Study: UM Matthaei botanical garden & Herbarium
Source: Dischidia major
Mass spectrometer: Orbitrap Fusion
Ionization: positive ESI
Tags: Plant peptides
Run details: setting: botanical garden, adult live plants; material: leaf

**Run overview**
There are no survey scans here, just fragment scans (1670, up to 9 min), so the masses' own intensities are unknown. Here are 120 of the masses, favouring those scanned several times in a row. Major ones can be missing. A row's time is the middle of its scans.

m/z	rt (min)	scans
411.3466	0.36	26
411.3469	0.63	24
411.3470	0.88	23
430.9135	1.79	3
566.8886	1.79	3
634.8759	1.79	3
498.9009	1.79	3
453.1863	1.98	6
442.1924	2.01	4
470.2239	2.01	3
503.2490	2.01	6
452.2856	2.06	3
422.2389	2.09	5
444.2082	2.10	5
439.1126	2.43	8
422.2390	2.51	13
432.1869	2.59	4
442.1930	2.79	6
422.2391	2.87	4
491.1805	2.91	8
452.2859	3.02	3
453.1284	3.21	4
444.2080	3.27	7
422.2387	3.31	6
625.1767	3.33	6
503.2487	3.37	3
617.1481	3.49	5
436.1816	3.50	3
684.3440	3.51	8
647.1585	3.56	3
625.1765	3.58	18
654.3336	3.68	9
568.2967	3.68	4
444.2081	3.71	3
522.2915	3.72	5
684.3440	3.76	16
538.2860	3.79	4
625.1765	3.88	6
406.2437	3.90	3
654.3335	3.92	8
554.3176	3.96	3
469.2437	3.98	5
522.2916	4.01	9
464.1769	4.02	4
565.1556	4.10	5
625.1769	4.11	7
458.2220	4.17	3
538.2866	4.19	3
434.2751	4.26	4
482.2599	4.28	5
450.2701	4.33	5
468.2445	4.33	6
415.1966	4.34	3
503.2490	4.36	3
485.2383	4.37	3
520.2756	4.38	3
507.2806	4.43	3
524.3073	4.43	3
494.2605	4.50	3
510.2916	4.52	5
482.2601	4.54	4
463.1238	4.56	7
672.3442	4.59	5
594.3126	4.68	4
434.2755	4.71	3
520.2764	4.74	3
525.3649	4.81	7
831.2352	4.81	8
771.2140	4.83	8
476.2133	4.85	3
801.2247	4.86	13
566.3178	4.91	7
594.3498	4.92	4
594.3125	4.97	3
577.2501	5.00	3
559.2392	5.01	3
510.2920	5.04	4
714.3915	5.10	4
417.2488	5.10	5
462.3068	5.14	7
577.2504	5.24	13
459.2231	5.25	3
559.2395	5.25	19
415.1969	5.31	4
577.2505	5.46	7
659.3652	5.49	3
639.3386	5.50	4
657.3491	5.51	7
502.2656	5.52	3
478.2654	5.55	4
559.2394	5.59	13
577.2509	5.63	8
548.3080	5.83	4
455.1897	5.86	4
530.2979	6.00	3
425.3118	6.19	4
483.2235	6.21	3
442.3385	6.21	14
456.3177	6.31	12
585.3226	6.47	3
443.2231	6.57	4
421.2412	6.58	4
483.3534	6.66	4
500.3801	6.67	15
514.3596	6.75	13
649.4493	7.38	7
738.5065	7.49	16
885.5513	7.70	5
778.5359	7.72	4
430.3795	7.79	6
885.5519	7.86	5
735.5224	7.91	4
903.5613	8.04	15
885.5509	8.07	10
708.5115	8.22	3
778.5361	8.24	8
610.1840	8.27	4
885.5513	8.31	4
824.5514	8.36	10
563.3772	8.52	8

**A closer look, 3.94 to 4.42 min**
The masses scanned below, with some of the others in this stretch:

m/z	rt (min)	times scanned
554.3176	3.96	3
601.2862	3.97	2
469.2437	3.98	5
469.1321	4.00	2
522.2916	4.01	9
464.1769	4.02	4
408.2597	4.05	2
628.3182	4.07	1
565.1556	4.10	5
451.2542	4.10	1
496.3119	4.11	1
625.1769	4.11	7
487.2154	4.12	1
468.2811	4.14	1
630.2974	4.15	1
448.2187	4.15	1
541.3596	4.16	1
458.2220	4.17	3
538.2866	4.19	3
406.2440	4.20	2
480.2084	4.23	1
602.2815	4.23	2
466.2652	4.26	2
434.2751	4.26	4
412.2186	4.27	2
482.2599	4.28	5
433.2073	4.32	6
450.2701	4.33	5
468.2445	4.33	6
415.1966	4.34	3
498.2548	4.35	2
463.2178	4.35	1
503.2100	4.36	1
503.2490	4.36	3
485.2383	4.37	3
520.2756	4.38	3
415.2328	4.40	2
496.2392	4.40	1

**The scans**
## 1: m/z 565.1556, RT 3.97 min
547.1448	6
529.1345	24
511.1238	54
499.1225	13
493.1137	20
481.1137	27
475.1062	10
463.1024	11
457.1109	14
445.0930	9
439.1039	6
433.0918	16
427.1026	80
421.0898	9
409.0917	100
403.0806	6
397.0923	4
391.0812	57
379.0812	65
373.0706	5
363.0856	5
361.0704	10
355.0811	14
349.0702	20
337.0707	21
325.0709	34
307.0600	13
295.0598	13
Putatively Isoschaftoside (C26H28O14, [M+H]+): O=c1cc(-c2ccc(O)cc2)oc2c(C3OC(CO)C(O)C(O)C3O)c(O)c(C3OCC(O)C(O)C3O)c(O)c12 The spectrum does not separate it from Schaftoside (O=c1cc(-c2ccc(O)cc2)oc2c(C3OCC(O)C(O)C3O)c(O)c(C3OC(CO)C(O)C(O)C3O)c(O)c12). Class: Flavonoids.
Fragment ions:
  529.1345 C26H25O12+ (2 H2O lost)
  511.1238 C26H23O11+ (3 H2O lost)
  499.1225 C25H23O11+
  493.1137 C26H21O10+
  481.1137 C25H21O10+
  463.1024 C25H19O9+
  445.0930 C25H17O8+
  439.1039 C23H19O9+
  433.0918 C24H17O8+
  427.1026 C22H19O9+ (C4H10O5 lost)
  403.0806 C23H15O7+
  355.0811 C19H15O7+
  337.0707 C19H13O6+
  325.0709 C18H13O6+
  307.0600 C18H11O5+
  295.0598 C17H11O5+

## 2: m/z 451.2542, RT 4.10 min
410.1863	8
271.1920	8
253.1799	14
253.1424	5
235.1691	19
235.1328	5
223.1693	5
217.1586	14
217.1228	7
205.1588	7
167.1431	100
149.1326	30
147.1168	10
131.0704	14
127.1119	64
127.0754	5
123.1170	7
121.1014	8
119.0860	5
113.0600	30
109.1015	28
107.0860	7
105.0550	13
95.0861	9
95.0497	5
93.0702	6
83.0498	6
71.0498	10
Tentative composition C21H39O10+.
Fragment ions:
  271.1920 C15H27O4+ (C6H12O6 lost)
  253.1799 C15H25O3+ (C6H14O7 lost)
  235.1691 C15H23O2+
  235.1328 C14H19O3+
  223.1693 C14H23O2+
  217.1586 C15H21O+
  217.1228 C14H17O2+
  205.1588 C14H21O+
  167.1431 C11H19O+
  149.1326 C11H17+
  147.1168 C11H15+
  131.0704 C6H11O3+
  127.1119 C8H15O+
  127.0754 C7H11O2+
  123.1170 C9H15+
  121.1014 C9H13+
  119.0860 C9H11+
  113.0600 C6H9O2+
  109.1015 C8H13+
  107.0860 C8H11+
  105.0550 C4H9O3+
  95.0861 C7H11+
  95.0497 C6H7O+
  93.0702 C7H9+
  83.0498 C5H7O+
  71.0498 C4H7O+

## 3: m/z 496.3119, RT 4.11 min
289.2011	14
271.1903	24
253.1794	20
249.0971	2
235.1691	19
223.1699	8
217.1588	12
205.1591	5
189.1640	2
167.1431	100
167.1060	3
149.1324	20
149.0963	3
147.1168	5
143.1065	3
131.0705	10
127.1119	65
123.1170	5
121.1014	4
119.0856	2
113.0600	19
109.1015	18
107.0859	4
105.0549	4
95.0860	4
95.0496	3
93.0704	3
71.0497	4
Tentative composition C23H46NO10+. Another ion of the same compound would help confirm this.
Fragment ions:
  289.2011 C15H29O5+
  271.1903 C15H27O4+
  253.1794 C15H25O3+
  235.1691 C15H23O2+
  223.1699 C14H23O2+
  217.1588 C15H21O+
  205.1591 C14H21O+
  167.1431 C11H19O+
  149.1324 C11H17+
  147.1168 C11H15+
  131.0705 C6H11O3+
  127.1119 C8H15O+
  123.1170 C9H15+
  121.1014 C9H13+
  113.0600 C6H9O2+
  109.1015 C8H13+
  105.0549 C4H9O3+

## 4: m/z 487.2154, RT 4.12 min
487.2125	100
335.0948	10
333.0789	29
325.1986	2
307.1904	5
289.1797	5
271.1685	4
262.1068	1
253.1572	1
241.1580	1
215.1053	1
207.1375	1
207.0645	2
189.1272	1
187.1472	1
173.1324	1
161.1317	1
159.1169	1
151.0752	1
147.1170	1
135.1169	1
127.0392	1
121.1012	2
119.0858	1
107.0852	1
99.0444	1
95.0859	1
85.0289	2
Tentative composition C21H36NaO11+. Likely class: Fatty Acyls.
Fragment ions:
  487.2125 C21H36NaO11+ (precursor)
  335.0948 C11H20NaO10+ (C10H16O lost)
  333.0789 C11H18NaO10+ (C10H18O lost)
  325.1986 C16H30NaO5+ (C5H6O6 lost)
  307.1904 C18H27O4+
  289.1797 C18H25O3+
  207.0645 C11H11O4+
  121.1012 C9H13+
  95.0859 C7H11+
  85.0289 C4H5O2+

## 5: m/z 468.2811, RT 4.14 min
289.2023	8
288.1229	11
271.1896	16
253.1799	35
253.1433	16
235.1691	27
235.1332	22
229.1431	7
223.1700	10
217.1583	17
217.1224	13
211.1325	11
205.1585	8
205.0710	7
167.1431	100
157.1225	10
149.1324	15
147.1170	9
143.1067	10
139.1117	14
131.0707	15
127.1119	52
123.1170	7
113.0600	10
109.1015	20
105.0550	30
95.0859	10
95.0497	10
Tentative composition C21H42NO10+.
Fragment ions:
  289.2023 C15H29O5+ (C6H13NO5 lost)
  271.1896 C15H27O4+ (C6H15NO6 lost)
  253.1799 C15H25O3+
  253.1433 C14H21O4+
  235.1691 C15H23O2+
  235.1332 C14H19O3+
  229.1431 C12H21O4+
  223.1700 C14H23O2+
  217.1583 C15H21O+
  217.1224 C14H17O2+
  211.1325 C12H19O3+
  205.1585 C14H21O+
  205.0710 C8H13O6+
  167.1431 C11H19O+
  157.1225 C9H17O2+
  149.1324 C11H17+
  147.1170 C11H15+
  143.1067 C8H15O2+
  139.1117 C9H15O+
  131.0707 C6H11O3+
  127.1119 C8H15O+
  123.1170 C9H15+
  113.0600 C6H9O2+
  109.1015 C8H13+
  105.0550 C4H9O3+
  95.0859 C7H11+
  95.0497 C6H7O+
Structure candidates for C21H38O10 [M+NH4]+, most likely first:
  Atractyloside B, CC(C)(OC1OC(CO)C(O)C(O)C1O)C1CCC(O)(CO)C2CC(O)C(C)(O)C2C1: 0.15
  not listed: 0.85

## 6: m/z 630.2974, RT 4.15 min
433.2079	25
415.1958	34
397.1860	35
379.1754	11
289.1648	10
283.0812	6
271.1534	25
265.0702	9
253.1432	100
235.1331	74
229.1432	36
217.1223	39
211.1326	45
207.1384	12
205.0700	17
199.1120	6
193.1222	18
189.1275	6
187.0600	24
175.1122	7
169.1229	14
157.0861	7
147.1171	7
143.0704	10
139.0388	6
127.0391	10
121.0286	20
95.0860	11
Ion C26H48NO16+, likely [M+NH4]+ of C26H44O16; structure open.
Fragment ions:
  433.2079 C20H33O10+ (C6H15NO6 lost)
  289.1648 C14H25O6+
  283.0812 C13H15O7+
  271.1534 C14H23O5+
  265.0702 C13H13O6+
  253.1432 C14H21O4+
  235.1331 C14H19O3+
  229.1432 C12H21O4+
  217.1223 C14H17O2+
  211.1326 C12H19O3+
  207.1384 C13H19O2+
  205.0700 C8H13O6+
  199.1120 C14H15O+
  193.1222 C12H17O2+
  189.1275 C13H17O+
  187.0600 C8H11O5+
  175.1122 C12H15O+
  169.1229 C10H17O2+
  157.0861 C8H13O3+
  147.1171 C11H15+
  143.0704 C7H11O3+
  139.0388 C7H7O3+
  121.0286 C7H5O2+
  95.0860 C7H11+

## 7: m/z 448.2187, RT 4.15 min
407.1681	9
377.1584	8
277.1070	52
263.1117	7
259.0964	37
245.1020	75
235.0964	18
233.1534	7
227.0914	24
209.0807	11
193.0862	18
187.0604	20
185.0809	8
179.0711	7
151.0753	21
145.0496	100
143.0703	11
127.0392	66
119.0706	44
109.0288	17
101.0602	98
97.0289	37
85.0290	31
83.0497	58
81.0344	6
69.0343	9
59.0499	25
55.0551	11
Ion C20H34NO10+, likely [M+NH4]+ of C20H30O10; structure open.
Fragment ions:
  377.1584 C20H25O7+
  263.1117 C11H19O7+ (C9H15NO3 lost)
  245.1020 C11H17O6+
  235.0964 C13H15O4+
  233.1534 C15H21O2+
  227.0914 C11H15O5+
  209.0807 C11H13O4+
  193.0862 C11H13O3+
  187.0604 C8H11O5+
  185.0809 C9H13O4+
  179.0711 C10H11O3+
  151.0753 C9H11O2+
  145.0496 C6H9O4+
  143.0703 C7H11O3+
  119.0706 C5H11O3+
  109.0288 C6H5O2+
  101.0602 C5H9O2+
  97.0289 C5H5O2+
  85.0290 C4H5O2+
  83.0497 C5H7O+
  81.0344 C5H5O+
  69.0343 C4H5O+
  59.0499 C3H7O+
  55.0551 C4H7+

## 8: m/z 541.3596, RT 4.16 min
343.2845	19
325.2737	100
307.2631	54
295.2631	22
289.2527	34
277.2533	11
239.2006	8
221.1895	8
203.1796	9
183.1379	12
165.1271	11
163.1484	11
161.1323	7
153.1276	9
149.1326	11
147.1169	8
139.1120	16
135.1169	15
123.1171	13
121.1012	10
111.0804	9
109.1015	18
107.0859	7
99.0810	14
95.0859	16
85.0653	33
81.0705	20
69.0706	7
Ion C26H53O11+, likely [M+H]+ of C26H52O11; structure open.
Fragment ions:
  343.2845 C20H39O4+ (C6H14O7 lost)
  295.2631 C19H35O2+
  289.2527 C20H33O+
  277.2533 C19H33O+
  239.2006 C15H27O2+
  221.1895 C15H25O+
  203.1796 C15H23+
  183.1379 C11H19O2+
  165.1271 C11H17O+
  163.1484 C12H19+
  161.1323 C12H17+
  153.1276 C10H17O+
  149.1326 C11H17+
  147.1169 C11H15+
  139.1120 C9H15O+
  135.1169 C10H15+
  123.1171 C9H15+
  121.1012 C9H13+
  111.0804 C7H11O+
  109.1015 C8H13+
  107.0859 C8H11+
  99.0810 C6H11O+
  95.0859 C7H11+
  85.0653 C5H9O+
  81.0705 C6H9+
  69.0706 C5H9+

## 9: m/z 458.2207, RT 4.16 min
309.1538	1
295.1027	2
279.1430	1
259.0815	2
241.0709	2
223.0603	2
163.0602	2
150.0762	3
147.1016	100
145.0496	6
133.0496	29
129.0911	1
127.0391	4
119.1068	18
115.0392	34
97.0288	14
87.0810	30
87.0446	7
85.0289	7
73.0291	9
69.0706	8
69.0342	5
Ion C18H36NO12+, likely [M+NH4]+ of C18H32O12; structure open. Likely class: Fatty Acyls.
Fragment ions:
  147.1016 C7H15O3+
  145.0496 C6H9O4+
  133.0496 C5H9O4+
  119.1068 C6H15O2+
  115.0392 C5H7O3+
  97.0288 C5H5O2+
  87.0810 C5H11O+
  87.0446 C4H7O2+
  85.0289 C4H5O2+
  73.0291 C3H5O2+
  69.0706 C5H9+
  69.0342 C4H5O+

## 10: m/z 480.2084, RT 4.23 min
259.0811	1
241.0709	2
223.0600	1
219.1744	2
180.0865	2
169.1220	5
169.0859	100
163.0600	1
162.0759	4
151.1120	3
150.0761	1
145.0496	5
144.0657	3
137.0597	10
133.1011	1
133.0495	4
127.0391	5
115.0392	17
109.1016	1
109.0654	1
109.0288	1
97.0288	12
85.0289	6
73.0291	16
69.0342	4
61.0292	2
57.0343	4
Level 3: related to the [M+NH4]+ ion of Gaultherin, COC(=O)c1ccccc1OC1OC(COC2OCC(O)C(O)C2O)C(O)C(O)C1O, with +CH4 (+16.0313 Da). 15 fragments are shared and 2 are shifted. Formula C20H30O12, [M+NH4]+. The formula is firmer than the structure.
Fragment ions:
  259.0811 C11H15O7+
  241.0709 C11H13O6+
  223.0600 C11H11O5+
  169.0859 C9H13O3+
  163.0600 C6H11O5+
  145.0496 C6H9O4+
  137.0597 C8H9O2+
  133.0495 C5H9O4+
  115.0392 C5H7O3+
  109.0288 C6H5O2+
  97.0288 C5H5O2+
  85.0289 C4H5O2+
  73.0291 C3H5O2+
  69.0342 C4H5O+
  61.0292 C2H5O2+
  57.0343 C3H5O+

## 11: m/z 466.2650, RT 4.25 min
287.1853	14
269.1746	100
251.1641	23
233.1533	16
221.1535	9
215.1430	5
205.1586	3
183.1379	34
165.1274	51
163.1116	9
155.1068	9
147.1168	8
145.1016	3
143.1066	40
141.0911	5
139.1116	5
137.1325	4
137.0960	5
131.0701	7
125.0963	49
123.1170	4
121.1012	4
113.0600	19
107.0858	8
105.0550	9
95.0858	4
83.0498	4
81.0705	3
Ion C21H40NO10+, likely [M+NH4]+ of C21H36O10; structure open.
Fragment ions:
  287.1853 C15H27O5+ (C6H13NO5 lost)
  269.1746 C15H25O4+ (C6H15NO6 lost)
  251.1641 C15H23O3+
  233.1533 C15H21O2+
  221.1535 C14H21O2+
  215.1430 C15H19O+
  183.1379 C11H19O2+
  165.1274 C11H17O+
  163.1116 C11H15O+
  155.1068 C9H15O2+
  147.1168 C11H15+
  143.1066 C8H15O2+
  141.0911 C8H13O2+
  139.1116 C9H15O+
  137.0960 C9H13O+
  131.0701 C6H11O3+
  125.0963 C8H13O+
  113.0600 C6H9O2+
  107.0858 C8H11+
  105.0550 C4H9O3+
  95.0858 C7H11+

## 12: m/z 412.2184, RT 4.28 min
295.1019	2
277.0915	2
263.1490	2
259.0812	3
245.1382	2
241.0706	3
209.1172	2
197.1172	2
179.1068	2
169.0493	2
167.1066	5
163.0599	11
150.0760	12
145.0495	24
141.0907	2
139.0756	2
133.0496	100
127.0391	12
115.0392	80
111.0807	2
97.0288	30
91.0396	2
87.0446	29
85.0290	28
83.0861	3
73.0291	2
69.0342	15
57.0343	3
[M+NH4]+ of C17H30O10; a weak lead is CC(C)=CCCOC1OC(COC2OCC(O)(CO)C2O)C(O)C(O)C1O or something close to it.
Fragment ions:
  167.1066 C10H15O2+
  163.0599 C6H11O5+
  150.0760 C5H12NO4+
  145.0495 C6H9O4+
  133.0496 C5H9O4+
  115.0392 C5H7O3+
  97.0288 C5H5O2+
  87.0446 C4H7O2+
  85.0290 C4H5O2+
  69.0342 C4H5O+

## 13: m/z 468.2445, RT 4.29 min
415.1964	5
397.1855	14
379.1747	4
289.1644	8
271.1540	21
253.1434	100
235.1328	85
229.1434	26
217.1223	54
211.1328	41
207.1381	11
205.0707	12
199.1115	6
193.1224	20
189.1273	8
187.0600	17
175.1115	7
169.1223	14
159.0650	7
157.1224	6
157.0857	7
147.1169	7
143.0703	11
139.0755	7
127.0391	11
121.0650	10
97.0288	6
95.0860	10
Ion C20H38NO11+, likely [M+NH4]+ of C20H34O11; structure open.
Fragment ions:
  415.1964 C20H31O9+ (2 H2O + NH3 lost)
  397.1855 C20H29O8+
  379.1747 C20H27O7+
  289.1644 C14H25O6+ (C6H13NO5 lost)
  271.1540 C14H23O5+ (C6H15NO6 lost)
  253.1434 C14H21O4+
  235.1328 C14H19O3+
  229.1434 C12H21O4+
  217.1223 C14H17O2+
  211.1328 C12H19O3+
  207.1381 C13H19O2+
  205.0707 C8H13O6+
  199.1115 C14H15O+
  193.1224 C12H17O2+
  189.1273 C13H17O+
  187.0600 C8H11O5+
  175.1115 C12H15O+
  169.1223 C10H17O2+
  159.0650 C7H11O4+
  157.1224 C9H17O2+
  157.0857 C8H13O3+
  147.1169 C11H15+
  143.0703 C7H11O3+
  139.0755 C8H11O2+
  121.0650 C8H9O+
  97.0288 C5H5O2+
  95.0860 C7H11+

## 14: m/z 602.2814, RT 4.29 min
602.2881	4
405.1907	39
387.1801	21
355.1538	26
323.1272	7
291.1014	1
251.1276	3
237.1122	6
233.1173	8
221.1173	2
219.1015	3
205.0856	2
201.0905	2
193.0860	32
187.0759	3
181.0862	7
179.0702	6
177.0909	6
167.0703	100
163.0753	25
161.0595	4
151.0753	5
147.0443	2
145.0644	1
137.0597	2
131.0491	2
[M+NH4]+ of C28H40O13; a weak lead is COc1cc(CC(CO)C(COC2OC(CO)C(O)C(O)C2O)Cc2cc(OC)c(O)c(OC)c2)cc(OC)c1O or something close to it.
Fragment ions:
  602.2881 C28H44NO13+ (precursor)
  405.1907 C22H29O7+ (C6H15NO6 lost)
  323.1272 C20H19O4+
  237.1122 C13H17O4+
  233.1173 C14H17O3+
  193.0860 C11H13O3+
  181.0862 C10H13O3+
  179.0702 C10H11O3+
  177.0909 C11H13O2+
  167.0703 C9H11O3+
  163.0753 C10H11O2+
  151.0753 C9H11O2+
Structure candidates for C28H40O13 [M+NH4]+, most likely first:
  COc1cc(CC(CO)C(COC2OC(CO)C(O)C(O)C2O)Cc2cc(OC)c(O)c(OC)c2)cc(OC)c1O: 0.23
  COCC(Cc1cc(OC)c(O)c(OC)c1)C(COC1OC(CO)C(O)C(O)C1O)Cc1cc(O)c(O)c(OC)c1: 0.04
  COc1cc(CC(CO)C(CO)Cc2cc(OC)c(OC3OC(CO)C(O)C(O)C3O)c(OC)c2)cc(OC)c1O: 0.03
  not listed: 0.70

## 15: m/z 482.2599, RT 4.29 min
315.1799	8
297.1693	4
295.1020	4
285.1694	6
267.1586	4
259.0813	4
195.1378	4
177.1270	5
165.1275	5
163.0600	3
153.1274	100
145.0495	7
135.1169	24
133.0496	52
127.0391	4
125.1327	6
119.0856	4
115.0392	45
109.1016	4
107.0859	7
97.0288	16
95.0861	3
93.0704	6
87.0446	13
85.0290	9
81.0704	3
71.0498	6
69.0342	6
Ion C21H40NO11+, likely [M+NH4]+ of C21H36O11; structure open.
Fragment ions:
  315.1799 C16H27O6+ (C5H13NO5 lost)
  285.1694 C15H25O5+ (C6H15NO6 lost)
  259.0813 C11H15O7+
  195.1378 C12H19O2+
  177.1270 C12H17O+
  165.1275 C11H17O+
  153.1274 C10H17O+
  145.0495 C6H9O4+
  135.1169 C10H15+
  133.0496 C5H9O4+
  125.1327 C9H17+
  119.0856 C9H11+
  115.0392 C5H7O3+
  107.0859 C8H11+
  97.0288 C5H5O2+
  93.0704 C7H9+
  87.0446 C4H7O2+
  85.0290 C4H5O2+
  71.0498 C4H7O+
  69.0342 C4H5O+

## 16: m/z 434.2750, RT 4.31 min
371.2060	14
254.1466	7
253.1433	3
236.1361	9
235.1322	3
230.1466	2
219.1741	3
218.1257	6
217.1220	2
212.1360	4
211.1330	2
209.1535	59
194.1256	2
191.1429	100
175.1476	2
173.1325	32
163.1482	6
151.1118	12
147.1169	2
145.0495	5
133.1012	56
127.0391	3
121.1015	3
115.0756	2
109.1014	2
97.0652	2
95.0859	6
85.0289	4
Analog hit: a known compound | CC(=O)CCC1=C(C)C(OC2OC(CO)C(O)C(O)C2O)C(O)CC1(C)C | [M+NH4]+ | delta +28.0313 | +C2H4. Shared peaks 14, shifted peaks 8. So [M+NH4]+ of C21H36O8. The formula is firmer than the structure.
Fragment ions:
  371.2060 C19H31O7+
  219.1741 C15H23O+
  209.1535 C13H21O2+
  191.1429 C13H19O+
  175.1476 C13H19+
  173.1325 C13H17+
  163.1482 C12H19+
  151.1118 C10H15O+
  147.1169 C11H15+
  145.0495 C6H9O4+
  133.1012 C10H13+
  121.1015 C9H13+
  109.1014 C8H13+
  97.0652 C6H9O+
  95.0859 C7H11+
  85.0289 C4H5O2+

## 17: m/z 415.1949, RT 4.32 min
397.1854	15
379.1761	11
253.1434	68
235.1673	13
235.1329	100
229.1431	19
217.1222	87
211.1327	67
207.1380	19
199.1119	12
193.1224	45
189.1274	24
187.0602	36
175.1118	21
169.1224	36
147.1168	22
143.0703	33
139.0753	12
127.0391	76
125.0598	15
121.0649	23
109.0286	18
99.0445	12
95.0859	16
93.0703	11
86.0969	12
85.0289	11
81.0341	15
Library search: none. No formula scored well. Precursor loses H2O to 397.1854, C6H10O5 to 253.1434, C6H12O6 to 235.1329. By mass alone: 147.1168 C11H15+, 121.0649 C8H9O+, 109.0286 C6H5O2+, 99.0445 C5H7O2+, 95.0859 C7H11+, 93.0703 C7H9+, 86.0969 C5H12N+, 85.0289 C4H5O2+, 81.0341 C5H5O+.

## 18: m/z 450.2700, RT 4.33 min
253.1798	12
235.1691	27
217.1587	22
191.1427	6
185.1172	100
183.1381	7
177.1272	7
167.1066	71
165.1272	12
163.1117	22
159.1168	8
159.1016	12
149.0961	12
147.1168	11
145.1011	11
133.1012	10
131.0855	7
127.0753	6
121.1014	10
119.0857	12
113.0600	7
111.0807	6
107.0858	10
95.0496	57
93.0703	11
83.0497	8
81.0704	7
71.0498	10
Ion C21H40NO9+, likely [M+NH4]+ of C21H36O9; structure open.
Fragment ions:
  253.1798 C15H25O3+ (C6H15NO6 lost)
  235.1691 C15H23O2+
  217.1587 C15H21O+
  191.1427 C13H19O+
  185.1172 C10H17O3+
  183.1381 C11H19O2+
  177.1272 C12H17O+
  167.1066 C10H15O2+
  165.1272 C11H17O+
  163.1117 C11H15O+
  159.1168 C12H15+
  159.1016 C8H15O3+
  149.0961 C10H13O+
  147.1168 C11H15+
  145.1011 C11H13+
  133.1012 C10H13+
  131.0855 C10H11+
  127.0753 C7H11O2+
  121.1014 C9H13+
  119.0857 C9H11+
  113.0600 C6H9O2+
  111.0807 C7H11O+
  107.0858 C8H11+
  95.0496 C6H7O+
  93.0703 C7H9+
  83.0497 C5H7O+
  81.0704 C6H9+
  71.0498 C4H7O+

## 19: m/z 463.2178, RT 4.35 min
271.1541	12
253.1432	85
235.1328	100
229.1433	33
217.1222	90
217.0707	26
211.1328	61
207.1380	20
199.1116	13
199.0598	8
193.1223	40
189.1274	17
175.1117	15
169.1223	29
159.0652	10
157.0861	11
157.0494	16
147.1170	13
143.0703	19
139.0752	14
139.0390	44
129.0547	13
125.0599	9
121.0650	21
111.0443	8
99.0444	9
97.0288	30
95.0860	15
The ion is C21H35O11+.
Fragment ions:
  271.1541 C14H23O5+ (C7H12O6 lost)
  253.1432 C14H21O4+
  235.1328 C14H19O3+
  229.1433 C12H21O4+
  217.1222 C14H17O2+
  217.0707 C9H13O6+
  211.1328 C12H19O3+
  207.1380 C13H19O2+
  199.1116 C14H15O+
  199.0598 C9H11O5+
  193.1223 C12H17O2+
  189.1274 C13H17O+
  175.1117 C12H15O+
  169.1223 C10H17O2+
  159.0652 C7H11O4+
  157.0861 C8H13O3+
  157.0494 C7H9O4+
  147.1170 C11H15+
  143.0703 C7H11O3+
  139.0752 C8H11O2+
  139.0390 C7H7O3+
  129.0547 C6H9O3+
  125.0599 C7H9O2+
  121.0650 C8H9O+
  111.0443 C6H7O2+
  99.0444 C5H7O2+
  97.0288 C5H5O2+
  95.0860 C7H11+

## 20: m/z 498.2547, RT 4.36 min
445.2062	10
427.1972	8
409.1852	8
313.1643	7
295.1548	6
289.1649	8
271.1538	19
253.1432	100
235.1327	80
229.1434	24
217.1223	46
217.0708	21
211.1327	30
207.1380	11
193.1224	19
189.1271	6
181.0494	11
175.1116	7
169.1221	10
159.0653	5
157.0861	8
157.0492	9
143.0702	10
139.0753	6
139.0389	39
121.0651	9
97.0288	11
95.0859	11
Ion C21H40NO12+, likely [M+NH4]+ of C21H36O12; structure open.
Fragment ions:
  445.2062 C21H33O10+ (2 H2O + NH3 lost)
  427.1972 C21H31O9+
  409.1852 C21H29O8+
  289.1649 C14H25O6+
  271.1538 C14H23O5+
  253.1432 C14H21O4+
  235.1327 C14H19O3+
  229.1434 C12H21O4+
  217.1223 C14H17O2+
  217.0708 C9H13O6+
  211.1327 C12H19O3+
  207.1380 C13H19O2+
  193.1224 C12H17O2+
  189.1271 C13H17O+
  181.0494 C9H9O4+
  175.1116 C12H15O+
  169.1221 C10H17O2+
  159.0653 C7H11O4+
  157.0861 C8H13O3+
  157.0492 C7H9O4+
  143.0702 C7H11O3+
  139.0753 C8H11O2+
  139.0389 C7H7O3+
  121.0651 C8H9O+
  97.0288 C5H5O2+
  95.0859 C7H11+

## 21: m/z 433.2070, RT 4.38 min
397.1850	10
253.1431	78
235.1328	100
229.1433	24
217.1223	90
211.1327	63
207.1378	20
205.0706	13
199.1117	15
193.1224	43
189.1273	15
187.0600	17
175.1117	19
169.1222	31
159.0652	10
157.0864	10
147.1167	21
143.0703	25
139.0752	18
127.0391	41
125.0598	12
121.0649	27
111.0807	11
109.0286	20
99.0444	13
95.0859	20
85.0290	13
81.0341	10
Ion C20H33O10+, likely [M+H]+ of C20H32O10; structure open.
Fragment ions:
  397.1850 C20H29O8+ (2 H2O lost)
  253.1431 C14H21O4+ (C6H12O6 lost)
  235.1328 C14H19O3+ (C6H14O7 lost)
  229.1433 C12H21O4+
  217.1223 C14H17O2+
  211.1327 C12H19O3+
  207.1378 C13H19O2+
  205.0706 C8H13O6+
  199.1117 C14H15O+
  193.1224 C12H17O2+
  189.1273 C13H17O+
  187.0600 C8H11O5+
  175.1117 C12H15O+
  169.1222 C10H17O2+
  159.0652 C7H11O4+
  157.0864 C8H13O3+
  147.1167 C11H15+
  143.0703 C7H11O3+
  139.0752 C8H11O2+
  125.0598 C7H9O2+
  121.0649 C8H9O+
  111.0807 C7H11O+
  109.0286 C6H5O2+
  99.0444 C5H7O2+
  95.0859 C7H11+
  85.0290 C4H5O2+
  81.0341 C5H5O+

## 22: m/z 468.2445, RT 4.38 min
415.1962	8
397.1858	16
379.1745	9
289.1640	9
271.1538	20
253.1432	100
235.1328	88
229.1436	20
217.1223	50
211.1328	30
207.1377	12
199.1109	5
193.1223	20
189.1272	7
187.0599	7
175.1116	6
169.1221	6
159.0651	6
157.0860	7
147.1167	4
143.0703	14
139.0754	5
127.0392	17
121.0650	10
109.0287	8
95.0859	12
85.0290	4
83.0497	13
Ion C20H38NO11+, likely [M+NH4]+ of C20H34O11; structure open.
Fragment ions:
  415.1962 C20H31O9+ (2 H2O + NH3 lost)
  397.1858 C20H29O8+
  379.1745 C20H27O7+
  289.1640 C14H25O6+ (C6H13NO5 lost)
  271.1538 C14H23O5+ (C6H15NO6 lost)
  253.1432 C14H21O4+
  235.1328 C14H19O3+
  229.1436 C12H21O4+
  217.1223 C14H17O2+
  211.1328 C12H19O3+
  207.1377 C13H19O2+
  199.1109 C14H15O+
  193.1223 C12H17O2+
  189.1272 C13H17O+
  187.0599 C8H11O5+
  175.1116 C12H15O+
  169.1221 C10H17O2+
  159.0651 C7H11O4+
  157.0860 C8H13O3+
  143.0703 C7H11O3+
  139.0754 C8H11O2+
  121.0650 C8H9O+
  109.0287 C6H5O2+
  95.0859 C7H11+
  83.0497 C5H7O+

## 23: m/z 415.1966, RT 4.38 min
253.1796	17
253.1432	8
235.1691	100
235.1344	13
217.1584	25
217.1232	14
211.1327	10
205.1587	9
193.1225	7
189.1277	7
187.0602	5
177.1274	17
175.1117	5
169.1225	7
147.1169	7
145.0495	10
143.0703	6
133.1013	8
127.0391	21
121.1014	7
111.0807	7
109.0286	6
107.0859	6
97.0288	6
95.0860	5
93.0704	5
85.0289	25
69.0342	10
The ion is C20H31O9+. Another ion of the same compound would help confirm this.
Fragment ions:
  253.1796 C15H25O3+ (C5H6O6 lost)
  253.1432 C14H21O4+ (C6H10O5 lost)
  235.1691 C15H23O2+ (C5H8O7 lost)
  217.1584 C15H21O+ (C5H10O8 lost)
  217.1232 C14H17O2+ (C6H14O7 lost)
  211.1327 C12H19O3+
  205.1587 C14H21O+
  193.1225 C12H17O2+
  189.1277 C13H17O+
  187.0602 C8H11O5+
  177.1274 C12H17O+
  175.1117 C12H15O+
  169.1225 C10H17O2+
  147.1169 C11H15+
  145.0495 C6H9O4+
  143.0703 C7H11O3+
  133.1013 C10H13+
  121.1014 C9H13+
  111.0807 C7H11O+
  109.0286 C6H5O2+
  107.0859 C8H11+
  97.0288 C5H5O2+
  95.0860 C7H11+
  93.0704 C7H9+
  85.0289 C4H5O2+
  69.0342 C4H5O+

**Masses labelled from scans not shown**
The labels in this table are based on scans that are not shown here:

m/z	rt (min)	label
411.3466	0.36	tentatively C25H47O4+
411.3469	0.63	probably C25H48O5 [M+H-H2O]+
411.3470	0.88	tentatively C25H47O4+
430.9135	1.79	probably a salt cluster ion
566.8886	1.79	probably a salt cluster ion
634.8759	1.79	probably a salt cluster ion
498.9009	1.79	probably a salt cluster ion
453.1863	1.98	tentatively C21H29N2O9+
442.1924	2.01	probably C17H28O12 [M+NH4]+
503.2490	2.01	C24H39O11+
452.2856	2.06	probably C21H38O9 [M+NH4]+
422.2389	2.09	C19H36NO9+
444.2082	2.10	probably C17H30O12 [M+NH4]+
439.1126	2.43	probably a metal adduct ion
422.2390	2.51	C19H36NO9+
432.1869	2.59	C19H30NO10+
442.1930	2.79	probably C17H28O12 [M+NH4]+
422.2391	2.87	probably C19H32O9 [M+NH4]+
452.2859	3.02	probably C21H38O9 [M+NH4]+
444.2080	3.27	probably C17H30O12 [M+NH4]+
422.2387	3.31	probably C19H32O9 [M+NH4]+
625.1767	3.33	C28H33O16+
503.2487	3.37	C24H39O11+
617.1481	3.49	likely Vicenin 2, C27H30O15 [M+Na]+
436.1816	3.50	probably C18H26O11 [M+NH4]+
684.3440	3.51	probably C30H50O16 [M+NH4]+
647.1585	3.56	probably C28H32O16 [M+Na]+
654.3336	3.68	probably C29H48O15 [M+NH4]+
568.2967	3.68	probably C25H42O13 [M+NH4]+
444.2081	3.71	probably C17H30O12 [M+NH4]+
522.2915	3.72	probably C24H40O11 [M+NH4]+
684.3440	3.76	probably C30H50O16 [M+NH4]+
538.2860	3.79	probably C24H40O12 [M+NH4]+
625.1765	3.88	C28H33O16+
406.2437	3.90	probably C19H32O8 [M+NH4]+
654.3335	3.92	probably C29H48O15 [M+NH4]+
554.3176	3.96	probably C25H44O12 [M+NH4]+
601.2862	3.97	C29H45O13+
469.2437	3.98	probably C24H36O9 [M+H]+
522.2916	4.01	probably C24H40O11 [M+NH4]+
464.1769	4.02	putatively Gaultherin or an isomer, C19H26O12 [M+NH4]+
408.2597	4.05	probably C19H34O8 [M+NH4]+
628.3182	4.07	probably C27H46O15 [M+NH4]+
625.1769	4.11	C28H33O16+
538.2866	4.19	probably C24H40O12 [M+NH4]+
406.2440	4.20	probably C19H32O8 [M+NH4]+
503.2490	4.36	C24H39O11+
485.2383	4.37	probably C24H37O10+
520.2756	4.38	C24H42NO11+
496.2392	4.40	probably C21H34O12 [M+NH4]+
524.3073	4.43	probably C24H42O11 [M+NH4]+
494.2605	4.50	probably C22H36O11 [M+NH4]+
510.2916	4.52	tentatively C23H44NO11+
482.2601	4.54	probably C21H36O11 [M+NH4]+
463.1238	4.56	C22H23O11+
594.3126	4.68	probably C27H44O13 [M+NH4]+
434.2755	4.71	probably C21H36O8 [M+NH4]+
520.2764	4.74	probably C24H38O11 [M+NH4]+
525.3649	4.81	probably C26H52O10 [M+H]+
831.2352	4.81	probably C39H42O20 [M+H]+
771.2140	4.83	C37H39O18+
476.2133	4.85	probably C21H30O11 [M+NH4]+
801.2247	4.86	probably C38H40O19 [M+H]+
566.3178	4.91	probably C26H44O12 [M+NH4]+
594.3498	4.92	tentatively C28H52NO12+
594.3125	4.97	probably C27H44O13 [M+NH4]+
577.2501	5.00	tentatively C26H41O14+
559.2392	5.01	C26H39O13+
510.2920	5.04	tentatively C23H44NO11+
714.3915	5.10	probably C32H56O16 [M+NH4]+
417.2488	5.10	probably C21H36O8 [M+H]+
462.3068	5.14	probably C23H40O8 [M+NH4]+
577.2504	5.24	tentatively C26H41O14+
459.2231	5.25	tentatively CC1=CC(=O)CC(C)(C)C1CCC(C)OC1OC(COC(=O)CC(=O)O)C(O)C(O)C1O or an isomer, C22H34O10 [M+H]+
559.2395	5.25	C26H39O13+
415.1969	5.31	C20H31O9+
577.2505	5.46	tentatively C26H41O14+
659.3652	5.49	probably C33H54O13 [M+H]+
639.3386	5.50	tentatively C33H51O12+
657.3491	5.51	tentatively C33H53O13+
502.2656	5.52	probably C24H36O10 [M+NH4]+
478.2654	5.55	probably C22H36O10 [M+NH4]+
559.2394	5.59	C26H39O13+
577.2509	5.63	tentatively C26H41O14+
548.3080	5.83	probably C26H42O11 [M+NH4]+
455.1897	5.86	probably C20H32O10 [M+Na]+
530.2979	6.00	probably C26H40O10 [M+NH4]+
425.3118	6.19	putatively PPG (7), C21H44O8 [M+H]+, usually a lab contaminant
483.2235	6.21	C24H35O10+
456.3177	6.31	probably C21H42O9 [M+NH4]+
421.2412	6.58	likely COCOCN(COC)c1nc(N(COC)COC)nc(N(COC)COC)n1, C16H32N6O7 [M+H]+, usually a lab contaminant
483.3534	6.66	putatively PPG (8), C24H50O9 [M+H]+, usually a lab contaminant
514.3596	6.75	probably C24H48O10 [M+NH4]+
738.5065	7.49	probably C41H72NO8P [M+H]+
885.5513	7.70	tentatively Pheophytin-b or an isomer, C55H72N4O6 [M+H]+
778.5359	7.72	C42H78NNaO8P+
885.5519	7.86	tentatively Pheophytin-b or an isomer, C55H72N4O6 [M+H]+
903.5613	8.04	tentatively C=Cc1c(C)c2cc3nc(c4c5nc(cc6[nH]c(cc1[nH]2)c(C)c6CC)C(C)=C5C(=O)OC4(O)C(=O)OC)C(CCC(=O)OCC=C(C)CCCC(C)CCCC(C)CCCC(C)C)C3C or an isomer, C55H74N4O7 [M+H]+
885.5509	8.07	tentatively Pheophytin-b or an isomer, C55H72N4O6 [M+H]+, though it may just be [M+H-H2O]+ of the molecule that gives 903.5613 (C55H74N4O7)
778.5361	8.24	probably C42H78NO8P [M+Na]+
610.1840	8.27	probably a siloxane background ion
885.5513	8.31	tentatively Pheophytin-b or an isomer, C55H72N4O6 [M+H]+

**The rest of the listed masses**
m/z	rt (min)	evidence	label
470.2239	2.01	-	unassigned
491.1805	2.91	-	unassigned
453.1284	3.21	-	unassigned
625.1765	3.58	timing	probably [M+H]+ of the molecule that gives 647.1585 (C28H32O16)
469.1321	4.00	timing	probably [M+Na]+ of the molecule that gives 464.1769 (putatively Gaultherin or an isomer)
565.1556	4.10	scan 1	putatively Isoschaftoside or an isomer, C26H28O14 [M+H]+
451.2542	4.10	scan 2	tentatively C21H39O10+
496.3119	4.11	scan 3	tentatively C23H46NO10+
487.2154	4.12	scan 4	tentatively C21H36NaO11+
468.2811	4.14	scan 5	tentatively C21H42NO10+
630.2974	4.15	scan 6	probably C26H44O16 [M+NH4]+
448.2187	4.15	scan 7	probably C20H30O10 [M+NH4]+
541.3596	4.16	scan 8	probably C26H52O11 [M+H]+
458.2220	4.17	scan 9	probably C18H32O12 [M+NH4]+
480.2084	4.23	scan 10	probably C20H30O12 [M+NH4]+
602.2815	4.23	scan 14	tentatively COc1cc(CC(CO)C(COC2OC(CO)C(O)C(O)C2O)Cc2cc(OC)c(O)c(OC)c2)cc(OC)c1O or an isomer, C28H40O13 [M+NH4]+
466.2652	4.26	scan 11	probably C21H36O10 [M+NH4]+
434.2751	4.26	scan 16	probably C21H36O8 [M+NH4]+
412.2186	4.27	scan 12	tentatively CC(C)=CCCOC1OC(COC2OCC(O)(CO)C2O)C(O)C(O)C1O or an isomer, C17H30O10 [M+NH4]+
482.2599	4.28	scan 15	probably C21H36O11 [M+NH4]+
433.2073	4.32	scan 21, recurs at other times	probably C20H32O10 [M+H]+ (perhaps background, or a peak's tail)
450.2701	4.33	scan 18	probably C21H36O9 [M+NH4]+
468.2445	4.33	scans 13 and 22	probably C20H34O11 [M+NH4]+
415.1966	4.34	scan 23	probably C20H31O9+
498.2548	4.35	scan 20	probably C21H36O12 [M+NH4]+
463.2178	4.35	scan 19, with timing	probably [M+H-H2O]+ of the molecule that gives 498.2548 (C21H36O12)
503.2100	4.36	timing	probably [M+Na]+ of the molecule that gives 498.2548 (C21H36O12)
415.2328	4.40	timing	probably [M+H-H2O]+ of the molecule that gives 450.2701 (C21H36O9)
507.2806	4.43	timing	probably [M+H]+ of the molecule that gives 524.3073 (C24H42O11)
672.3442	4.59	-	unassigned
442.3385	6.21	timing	probably [M+NH4]+ of the molecule that gives 425.3118 (putatively PPG (7)), usually a lab contaminant
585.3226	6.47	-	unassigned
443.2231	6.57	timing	probably [M+Na]+ of the molecule that gives 421.2412 (likely COCOCN(COC)c1nc(N(COC)COC)nc(N(COC)COC)n1), usually a lab contaminant
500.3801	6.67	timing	probably [M+NH4]+ of the molecule that gives 483.3534 (putatively PPG (8)), usually a lab contaminant
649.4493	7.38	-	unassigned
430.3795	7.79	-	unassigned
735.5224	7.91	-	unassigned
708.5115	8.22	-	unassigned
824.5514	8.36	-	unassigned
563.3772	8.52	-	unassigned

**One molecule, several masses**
- At 3.56 min, 2 masses probably come from one molecule, C28H32O16: 647.1585 [M+Na]+ and 625.1765 [M+H]+.
- At 4.02 min, 2 masses probably come from one molecule, putatively Gaultherin or an isomer (C19H26O12): 464.1769 [M+NH4]+ and 469.1321 [M+Na]+.
- At 4.33 min, 2 masses probably come from one molecule, C21H36O9: 450.2701 [M+NH4]+ and 415.2328 [M+H-H2O]+.
- At 4.35 min, 3 masses probably come from one molecule, C21H36O12: 498.2548 [M+NH4]+, 503.2100 [M+Na]+ and 463.2178 [M+H-H2O]+.
- At 4.43 min, 2 masses probably come from one molecule, C24H42O11: 524.3073 [M+NH4]+ and 507.2806 [M+H]+.
- At 6.19 min, 2 masses probably come from one molecule, putatively PPG (7) (C21H44O8), usually a lab contaminant: 425.3118 [M+H]+ and 442.3385 [M+NH4]+.
- At 6.58 min, 2 masses probably come from one molecule, likely COCOCN(COC)c1nc(N(COC)COC)nc(N(COC)COC)n1 (C16H32N6O7), usually a lab contaminant: 421.2412 [M+H]+ and 443.2231 [M+Na]+.
- At 6.66 min, 2 masses probably come from one molecule, putatively PPG (8) (C24H50O9), usually a lab contaminant: 483.3534 [M+H]+ and 500.3801 [M+NH4]+.